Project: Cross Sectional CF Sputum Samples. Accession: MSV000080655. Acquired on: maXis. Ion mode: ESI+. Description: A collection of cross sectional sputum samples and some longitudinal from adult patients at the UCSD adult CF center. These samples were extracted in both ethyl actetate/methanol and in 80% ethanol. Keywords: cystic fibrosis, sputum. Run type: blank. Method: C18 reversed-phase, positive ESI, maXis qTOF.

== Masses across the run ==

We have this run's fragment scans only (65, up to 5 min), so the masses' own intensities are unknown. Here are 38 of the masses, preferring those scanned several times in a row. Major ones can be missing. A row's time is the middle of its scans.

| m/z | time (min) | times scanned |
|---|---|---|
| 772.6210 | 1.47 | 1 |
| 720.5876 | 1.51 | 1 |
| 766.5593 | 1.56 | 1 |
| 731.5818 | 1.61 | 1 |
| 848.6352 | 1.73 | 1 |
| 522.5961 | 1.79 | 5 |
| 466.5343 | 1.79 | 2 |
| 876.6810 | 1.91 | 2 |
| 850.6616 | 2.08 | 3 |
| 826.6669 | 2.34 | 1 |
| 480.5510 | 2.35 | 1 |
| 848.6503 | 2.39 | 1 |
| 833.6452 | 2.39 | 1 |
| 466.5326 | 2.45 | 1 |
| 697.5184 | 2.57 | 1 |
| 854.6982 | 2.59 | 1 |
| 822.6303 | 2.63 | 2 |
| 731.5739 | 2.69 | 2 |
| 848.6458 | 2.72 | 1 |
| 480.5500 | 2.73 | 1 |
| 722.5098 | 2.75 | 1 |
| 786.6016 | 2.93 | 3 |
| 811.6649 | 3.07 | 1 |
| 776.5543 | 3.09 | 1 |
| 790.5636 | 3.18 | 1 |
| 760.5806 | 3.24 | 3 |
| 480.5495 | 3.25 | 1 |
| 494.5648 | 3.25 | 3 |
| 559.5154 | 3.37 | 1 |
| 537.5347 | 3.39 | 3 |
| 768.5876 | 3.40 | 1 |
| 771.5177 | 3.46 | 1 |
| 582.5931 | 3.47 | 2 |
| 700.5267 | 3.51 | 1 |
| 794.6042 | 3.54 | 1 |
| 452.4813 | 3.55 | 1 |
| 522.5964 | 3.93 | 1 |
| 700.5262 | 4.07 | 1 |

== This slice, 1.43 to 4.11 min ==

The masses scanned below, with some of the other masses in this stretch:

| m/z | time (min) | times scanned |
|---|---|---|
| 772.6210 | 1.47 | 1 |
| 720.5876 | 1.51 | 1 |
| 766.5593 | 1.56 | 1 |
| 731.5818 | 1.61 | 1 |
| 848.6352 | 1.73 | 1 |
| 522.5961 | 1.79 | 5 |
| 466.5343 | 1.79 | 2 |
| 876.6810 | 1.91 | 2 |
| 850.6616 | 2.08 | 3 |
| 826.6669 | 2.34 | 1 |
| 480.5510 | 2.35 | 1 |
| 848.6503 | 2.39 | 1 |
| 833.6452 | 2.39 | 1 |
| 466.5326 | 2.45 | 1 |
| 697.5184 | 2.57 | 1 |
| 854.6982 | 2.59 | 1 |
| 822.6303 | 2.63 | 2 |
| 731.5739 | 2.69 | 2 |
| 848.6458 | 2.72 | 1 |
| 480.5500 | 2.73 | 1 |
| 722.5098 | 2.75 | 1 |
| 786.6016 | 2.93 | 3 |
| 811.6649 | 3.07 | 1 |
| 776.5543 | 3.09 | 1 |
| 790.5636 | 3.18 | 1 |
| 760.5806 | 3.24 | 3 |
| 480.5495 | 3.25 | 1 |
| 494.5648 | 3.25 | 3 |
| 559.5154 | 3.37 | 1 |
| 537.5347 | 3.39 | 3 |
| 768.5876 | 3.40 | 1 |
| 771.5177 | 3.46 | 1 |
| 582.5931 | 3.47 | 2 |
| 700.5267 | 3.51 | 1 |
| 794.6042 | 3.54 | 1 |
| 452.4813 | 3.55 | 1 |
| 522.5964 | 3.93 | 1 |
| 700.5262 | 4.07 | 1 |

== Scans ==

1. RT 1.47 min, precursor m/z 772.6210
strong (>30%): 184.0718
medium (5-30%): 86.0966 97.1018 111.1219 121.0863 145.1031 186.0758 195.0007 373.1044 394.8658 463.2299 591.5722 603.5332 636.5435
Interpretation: Best ion formula, uncertain: C44H87NO7P+. Confidence 0.79. Class: Glycerophospholipids.
Peak formulas, by exact mass: 86.0966 C5H12N+ | 97.1018 C7H13+ | 121.0863 C5H13O3+ | 591.5722 C39H75O3+ | 603.5332 C39H71O4+

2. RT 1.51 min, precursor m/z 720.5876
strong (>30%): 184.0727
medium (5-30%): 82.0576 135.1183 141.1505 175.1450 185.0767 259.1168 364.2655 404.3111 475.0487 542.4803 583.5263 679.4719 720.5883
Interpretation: [M+H]+ of PC O-32:0, C40H82NO7P (rule-based lipid annotation). Only the total of carbons and double bonds is known.
Peak formulas, by exact mass: 184.0727 C5H15NO4P+ | 720.5883 C40H83NO7P+ precursor

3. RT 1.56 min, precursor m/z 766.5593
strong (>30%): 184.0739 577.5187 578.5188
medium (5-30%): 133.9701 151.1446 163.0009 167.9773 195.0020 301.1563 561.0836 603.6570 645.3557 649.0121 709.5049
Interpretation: Best ion formula, uncertain: C40H81NO10P+.

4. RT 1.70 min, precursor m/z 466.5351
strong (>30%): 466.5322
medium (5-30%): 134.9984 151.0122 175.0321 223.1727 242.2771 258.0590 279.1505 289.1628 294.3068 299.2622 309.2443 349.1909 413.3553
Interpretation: Best ion formula, uncertain: C32H68N+. A better scan would help confirm this.

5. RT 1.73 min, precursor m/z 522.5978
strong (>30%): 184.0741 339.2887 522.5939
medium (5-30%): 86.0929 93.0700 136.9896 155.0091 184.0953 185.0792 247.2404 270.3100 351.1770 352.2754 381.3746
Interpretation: Fragments with one fitting formula: 93.0700 C7H9+. No formula scored well. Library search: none.

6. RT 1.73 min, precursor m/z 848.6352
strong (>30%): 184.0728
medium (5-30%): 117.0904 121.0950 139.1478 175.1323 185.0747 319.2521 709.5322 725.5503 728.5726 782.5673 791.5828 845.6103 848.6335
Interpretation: Tentatively the lipid PS 40:0 (C46H90NO10P, [M+H]+). Confidence 0.57.
Peak formulas, by exact mass: 117.0904 C6H13O2+ | 139.1478 C10H19+ | 175.1323 C9H19O3+ | 184.0728 C5H15NO4P+ | 728.5726 C45H79NO4P+ | 782.5673 C44H81NO8P+ | 791.5828 C43H84O10P+ (C3H7N lost) | 848.6335 C46H91NO10P+ precursor

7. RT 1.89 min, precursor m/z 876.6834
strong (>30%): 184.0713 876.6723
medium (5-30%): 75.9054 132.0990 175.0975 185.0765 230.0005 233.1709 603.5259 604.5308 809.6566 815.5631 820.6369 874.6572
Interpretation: Best ion formula, uncertain: C52H95NO7P+.

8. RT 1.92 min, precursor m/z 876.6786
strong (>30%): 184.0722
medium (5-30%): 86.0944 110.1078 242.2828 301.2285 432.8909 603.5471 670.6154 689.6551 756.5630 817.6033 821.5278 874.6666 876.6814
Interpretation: Best ion formula, uncertain: C50H96NNaO7P+. This ion alone may not settle the call. Confidence 0.66.
Peak formulas, by exact mass: 242.2828 C16H36N+ | 817.6033 C47H87NaO7P+ (C3H9N lost) | 876.6814 C50H96NNaO7P+ precursor

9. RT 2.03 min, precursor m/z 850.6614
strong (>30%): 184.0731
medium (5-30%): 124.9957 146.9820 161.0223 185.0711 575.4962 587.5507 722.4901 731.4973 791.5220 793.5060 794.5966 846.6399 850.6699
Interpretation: Tentatively the lipid PC O-42:5 (C50H92NO7P, [M+H]+). A better scan would help confirm this. Confidence 0.59.
Peak formulas, by exact mass: 161.0223 C9H5O3+ | 184.0731 C5H15NO4P+ | 587.5507 C36H76O3P+ | 850.6699 C50H93NO7P+ precursor

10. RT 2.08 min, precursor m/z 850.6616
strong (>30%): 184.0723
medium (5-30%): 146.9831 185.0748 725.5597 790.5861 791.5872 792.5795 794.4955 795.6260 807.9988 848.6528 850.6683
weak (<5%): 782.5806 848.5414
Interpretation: Probably PC O-42:5, C50H92NO7P, as [M+H]+. Confidence 0.74.
Peak formulas, by exact mass: 146.9831 C4H4O4P+ | 184.0723 C5H15NO4P+ | 795.6260 C47H88O7P+ (C3H5N lost) | 850.6683 C50H93NO7P+ precursor

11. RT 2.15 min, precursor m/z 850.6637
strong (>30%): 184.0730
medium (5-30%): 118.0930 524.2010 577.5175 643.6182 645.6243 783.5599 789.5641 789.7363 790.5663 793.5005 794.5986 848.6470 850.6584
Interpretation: Best ion formula, uncertain: C50H93NO7P+. Confidence 0.57.
Peak formulas, by exact mass: 184.0730 C5H15NO4P+ | 577.5175 C37H69O4+ | 850.6584 C50H93NO7P+ precursor

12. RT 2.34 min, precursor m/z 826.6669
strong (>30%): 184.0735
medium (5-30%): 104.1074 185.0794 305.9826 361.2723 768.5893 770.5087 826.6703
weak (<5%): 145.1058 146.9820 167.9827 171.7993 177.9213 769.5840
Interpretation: Probably PC O-40:3, C48H92NO7P, as [M+H]+. Confidence 0.74.
Peak formulas, by exact mass: 104.1074 C5H14NO+ | 184.0735 C5H15NO4P+ | 361.2723 C23H37O3+ | 768.5893 C44H83NO7P+ (C4H10 lost) | 826.6703 C48H93NO7P+ precursor

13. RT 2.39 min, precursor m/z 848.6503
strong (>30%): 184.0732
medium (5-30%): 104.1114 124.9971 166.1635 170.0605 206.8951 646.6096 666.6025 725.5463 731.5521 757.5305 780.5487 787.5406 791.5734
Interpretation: Appears at about the same time as scan 12, and the two masses fit one molecule, C48H92NO7P, as [M+H]+ there and [M+Na]+ here. So this ion is probably C48H92NNaO7P+.

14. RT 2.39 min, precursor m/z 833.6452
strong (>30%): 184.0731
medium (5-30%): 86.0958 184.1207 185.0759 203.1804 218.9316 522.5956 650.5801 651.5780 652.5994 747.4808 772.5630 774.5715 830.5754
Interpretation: Precursor loses C3H9N to 774.5715. Fragments with one fitting formula: 86.0958 C5H12N+. No formula scored well. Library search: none.

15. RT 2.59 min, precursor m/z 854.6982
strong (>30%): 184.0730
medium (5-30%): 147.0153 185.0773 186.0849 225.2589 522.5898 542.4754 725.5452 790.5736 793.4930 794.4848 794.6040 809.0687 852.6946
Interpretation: Level 3: PC O-42:3 | C50H96NO7P | [M+H]+.
Peak formulas, by exact mass: 184.0730 C5H15NO4P+ | 225.2589 C16H33+ | 725.5452 C42H78O7P+

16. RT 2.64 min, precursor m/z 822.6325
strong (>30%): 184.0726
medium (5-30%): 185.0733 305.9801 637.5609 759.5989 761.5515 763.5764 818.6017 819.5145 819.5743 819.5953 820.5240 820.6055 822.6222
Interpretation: Best ion formula, uncertain: C48H89NO7P+. A better scan would help confirm this.

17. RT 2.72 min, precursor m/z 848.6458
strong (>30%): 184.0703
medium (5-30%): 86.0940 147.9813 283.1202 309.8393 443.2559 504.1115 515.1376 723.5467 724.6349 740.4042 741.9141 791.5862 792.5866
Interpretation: Best ion formula, uncertain: C48H92NNaO7P+. This ion alone may not settle the call.

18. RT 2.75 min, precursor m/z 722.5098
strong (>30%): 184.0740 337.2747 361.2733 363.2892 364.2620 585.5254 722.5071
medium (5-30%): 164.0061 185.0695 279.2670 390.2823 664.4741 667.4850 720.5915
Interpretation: Best ion formula, uncertain: C41H73NO7P+. Confidence 0.57. Class: Glycerophospholipids.
Peak formulas, by exact mass: 184.0740 C5H15NO4P+ | 185.0695 C8H11NO4+• | 279.2670 C19H35O+ | 337.2747 C21H37O3+ | 361.2733 C23H37O3+ | 363.2892 C23H39O3+ | 585.5254 C39H69O3+ | 664.4741 C38H67NO6P+ (C3H6O lost) | 722.5071 C41H73NO7P+ precursor

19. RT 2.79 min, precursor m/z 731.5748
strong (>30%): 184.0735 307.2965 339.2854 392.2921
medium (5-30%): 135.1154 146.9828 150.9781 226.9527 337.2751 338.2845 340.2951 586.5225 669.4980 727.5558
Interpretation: No formula scored well. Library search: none.

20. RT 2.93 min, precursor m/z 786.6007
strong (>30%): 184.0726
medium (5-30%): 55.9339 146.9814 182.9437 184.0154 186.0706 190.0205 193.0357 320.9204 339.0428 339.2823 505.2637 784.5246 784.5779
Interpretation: Best ion formula, uncertain: C44H85NO8P+. Confidence 0.81.
Peak formulas, by exact mass: 184.0154 C7H7NO3P+ | 184.0726 C5H15NO4P+

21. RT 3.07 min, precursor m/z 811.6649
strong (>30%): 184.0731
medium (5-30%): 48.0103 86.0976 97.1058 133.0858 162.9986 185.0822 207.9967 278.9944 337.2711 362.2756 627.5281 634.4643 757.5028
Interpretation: C47H92N2O6P+; most likely C47H91N2O6P as [M+H]+. No structure assigned. Confidence 0.74. Class: Sphingolipids.
Peak formulas, by exact mass: 184.0731 C5H15NO4P+

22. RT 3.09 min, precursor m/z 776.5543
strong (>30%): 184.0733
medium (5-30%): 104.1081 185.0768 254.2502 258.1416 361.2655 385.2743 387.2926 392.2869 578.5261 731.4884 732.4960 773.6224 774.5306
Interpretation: Best ion formula, uncertain: C45H79NO7P+. Confidence 0.57.
Peak formulas, by exact mass: 104.1081 C5H14NO+ | 184.0733 C5H15NO4P+ | 385.2743 C25H37O3+ | 732.4960 C42H71NO7P+ (C3H8 lost)

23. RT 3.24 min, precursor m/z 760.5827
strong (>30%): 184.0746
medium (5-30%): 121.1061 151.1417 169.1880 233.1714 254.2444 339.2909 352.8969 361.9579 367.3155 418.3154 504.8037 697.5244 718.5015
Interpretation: Level 3: PC 34:1 | C42H82NO8P | [M+H]+.
Peak formulas, by exact mass: 184.0746 C12H10NO+ | 339.2909 C21H39O3+

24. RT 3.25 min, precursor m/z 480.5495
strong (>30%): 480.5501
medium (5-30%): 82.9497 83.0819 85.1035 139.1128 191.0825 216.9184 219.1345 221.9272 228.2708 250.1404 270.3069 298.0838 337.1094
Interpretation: Best ion formula, uncertain: C33H70N+.

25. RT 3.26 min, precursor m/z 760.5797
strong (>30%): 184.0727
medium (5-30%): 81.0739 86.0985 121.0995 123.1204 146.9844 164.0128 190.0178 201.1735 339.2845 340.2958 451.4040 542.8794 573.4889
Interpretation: Tentatively the lipid PC 34:1 (C42H82NO8P, [M+H]+). Confidence 0.62.
Peak formulas, by exact mass: 146.9844 C4H4O4P+ | 184.0727 C5H15NO4P+

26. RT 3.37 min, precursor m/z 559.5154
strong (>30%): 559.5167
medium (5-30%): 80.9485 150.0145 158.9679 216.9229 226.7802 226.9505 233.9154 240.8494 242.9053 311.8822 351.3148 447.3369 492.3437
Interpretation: Best ion formula, uncertain: C34H68N2NaO2+. This ion alone may not settle the call.

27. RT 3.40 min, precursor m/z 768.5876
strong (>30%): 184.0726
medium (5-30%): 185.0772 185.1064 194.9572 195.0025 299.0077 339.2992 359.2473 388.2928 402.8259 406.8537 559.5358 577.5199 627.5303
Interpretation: Best ion formula, uncertain: C44H83NO7P+. Confidence 0.80. Class: Glycerophospholipids.
Peak formulas, by exact mass: 184.0726 C5H15NO4P+ | 577.5199 C37H69O4+

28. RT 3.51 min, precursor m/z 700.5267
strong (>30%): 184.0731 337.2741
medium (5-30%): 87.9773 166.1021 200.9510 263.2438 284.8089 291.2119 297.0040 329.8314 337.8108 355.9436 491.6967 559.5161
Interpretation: Best ion formula, uncertain: C39H75NO7P+. Confidence 0.81. Class: Glycerophospholipids.
Peak formulas, by exact mass: 184.0731 C5H15NO4P+ | 291.2119 C22H27+ | 337.2741 C21H37O3+

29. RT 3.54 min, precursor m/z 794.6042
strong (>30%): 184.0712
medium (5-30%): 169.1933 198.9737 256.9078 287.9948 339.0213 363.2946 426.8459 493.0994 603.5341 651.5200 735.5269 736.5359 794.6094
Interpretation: Best ion formula, uncertain: C46H85NO7P+. A better scan would help confirm this.

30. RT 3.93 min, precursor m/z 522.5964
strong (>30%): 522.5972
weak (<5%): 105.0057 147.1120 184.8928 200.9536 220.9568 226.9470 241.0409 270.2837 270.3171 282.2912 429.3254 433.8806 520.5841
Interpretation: Ion formula C36H76N+; adduct and structure open.

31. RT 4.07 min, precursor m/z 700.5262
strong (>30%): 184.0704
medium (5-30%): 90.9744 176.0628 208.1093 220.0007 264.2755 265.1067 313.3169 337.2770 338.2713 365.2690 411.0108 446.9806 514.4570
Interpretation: Best ion formula, uncertain: C39H75NO7P+.

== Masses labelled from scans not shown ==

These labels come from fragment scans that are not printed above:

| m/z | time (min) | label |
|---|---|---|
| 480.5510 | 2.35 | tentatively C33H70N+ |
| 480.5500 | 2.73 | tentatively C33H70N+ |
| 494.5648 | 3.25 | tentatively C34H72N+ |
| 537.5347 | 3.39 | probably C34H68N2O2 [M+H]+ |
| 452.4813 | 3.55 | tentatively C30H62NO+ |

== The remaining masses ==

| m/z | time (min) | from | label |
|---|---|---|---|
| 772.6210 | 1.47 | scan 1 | tentatively C44H87NO7P+ |
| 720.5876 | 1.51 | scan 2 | PC O-32:0, C40H82NO7P [M+H]+ |
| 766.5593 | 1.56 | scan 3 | tentatively C40H81NO10P+ |
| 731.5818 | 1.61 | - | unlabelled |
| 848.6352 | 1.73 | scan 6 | tentatively PS 40:0, C46H90NO10P [M+H]+ |
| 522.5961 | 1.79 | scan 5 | unlabelled |
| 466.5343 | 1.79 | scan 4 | tentatively C32H68N+ |
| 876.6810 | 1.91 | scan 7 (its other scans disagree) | tentatively C52H95NO7P+ |
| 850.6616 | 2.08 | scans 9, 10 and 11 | likely PC O-42:5, C50H92NO7P [M+H]+ |
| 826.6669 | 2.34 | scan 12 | likely PC O-40:3, C48H92NO7P [M+H]+ |
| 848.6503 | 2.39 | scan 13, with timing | probably [M+Na]+ of the molecule that gives 826.6669 (likely PC O-40:3) |
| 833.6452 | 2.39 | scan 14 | unlabelled |
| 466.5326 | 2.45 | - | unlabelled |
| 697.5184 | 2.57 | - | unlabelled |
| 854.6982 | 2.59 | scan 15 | PC O-42:3, C50H96NO7P [M+H]+ |
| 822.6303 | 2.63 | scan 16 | tentatively C48H89NO7P+ |
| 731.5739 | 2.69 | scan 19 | unlabelled |
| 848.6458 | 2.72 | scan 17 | tentatively C48H92NNaO7P+ |
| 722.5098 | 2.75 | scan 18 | tentatively C41H73NO7P+ |
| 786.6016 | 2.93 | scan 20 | tentatively C44H85NO8P+ |
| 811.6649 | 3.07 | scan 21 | probably C47H91N2O6P [M+H]+ |
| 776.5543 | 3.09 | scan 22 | tentatively C45H79NO7P+ |
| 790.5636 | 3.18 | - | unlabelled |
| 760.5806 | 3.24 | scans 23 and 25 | PC 34:1, C42H82NO8P [M+H]+ |
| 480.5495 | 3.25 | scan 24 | tentatively C33H70N+ |
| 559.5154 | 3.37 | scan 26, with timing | probably [M+Na]+ of the molecule that gives 537.5347 (C34H68N2O2) |
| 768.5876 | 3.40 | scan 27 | tentatively C44H83NO7P+ |
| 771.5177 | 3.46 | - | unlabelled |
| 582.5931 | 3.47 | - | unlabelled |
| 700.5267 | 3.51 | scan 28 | tentatively C39H75NO7P+ |
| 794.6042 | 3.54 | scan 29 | tentatively C46H85NO7P+ |
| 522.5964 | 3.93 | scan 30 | probably C36H76N+ |
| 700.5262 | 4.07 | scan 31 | tentatively C39H75NO7P+ |

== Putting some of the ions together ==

- At 2.34 min, 2 masses probably come from one molecule, likely PC O-40:3 (C48H92NO7P): 826.6669 [M+H]+ and 848.6503 [M+Na]+.
- At 3.39 min, 2 masses probably come from one molecule, C34H68N2O2: 537.5347 [M+H]+ and 559.5154 [M+Na]+.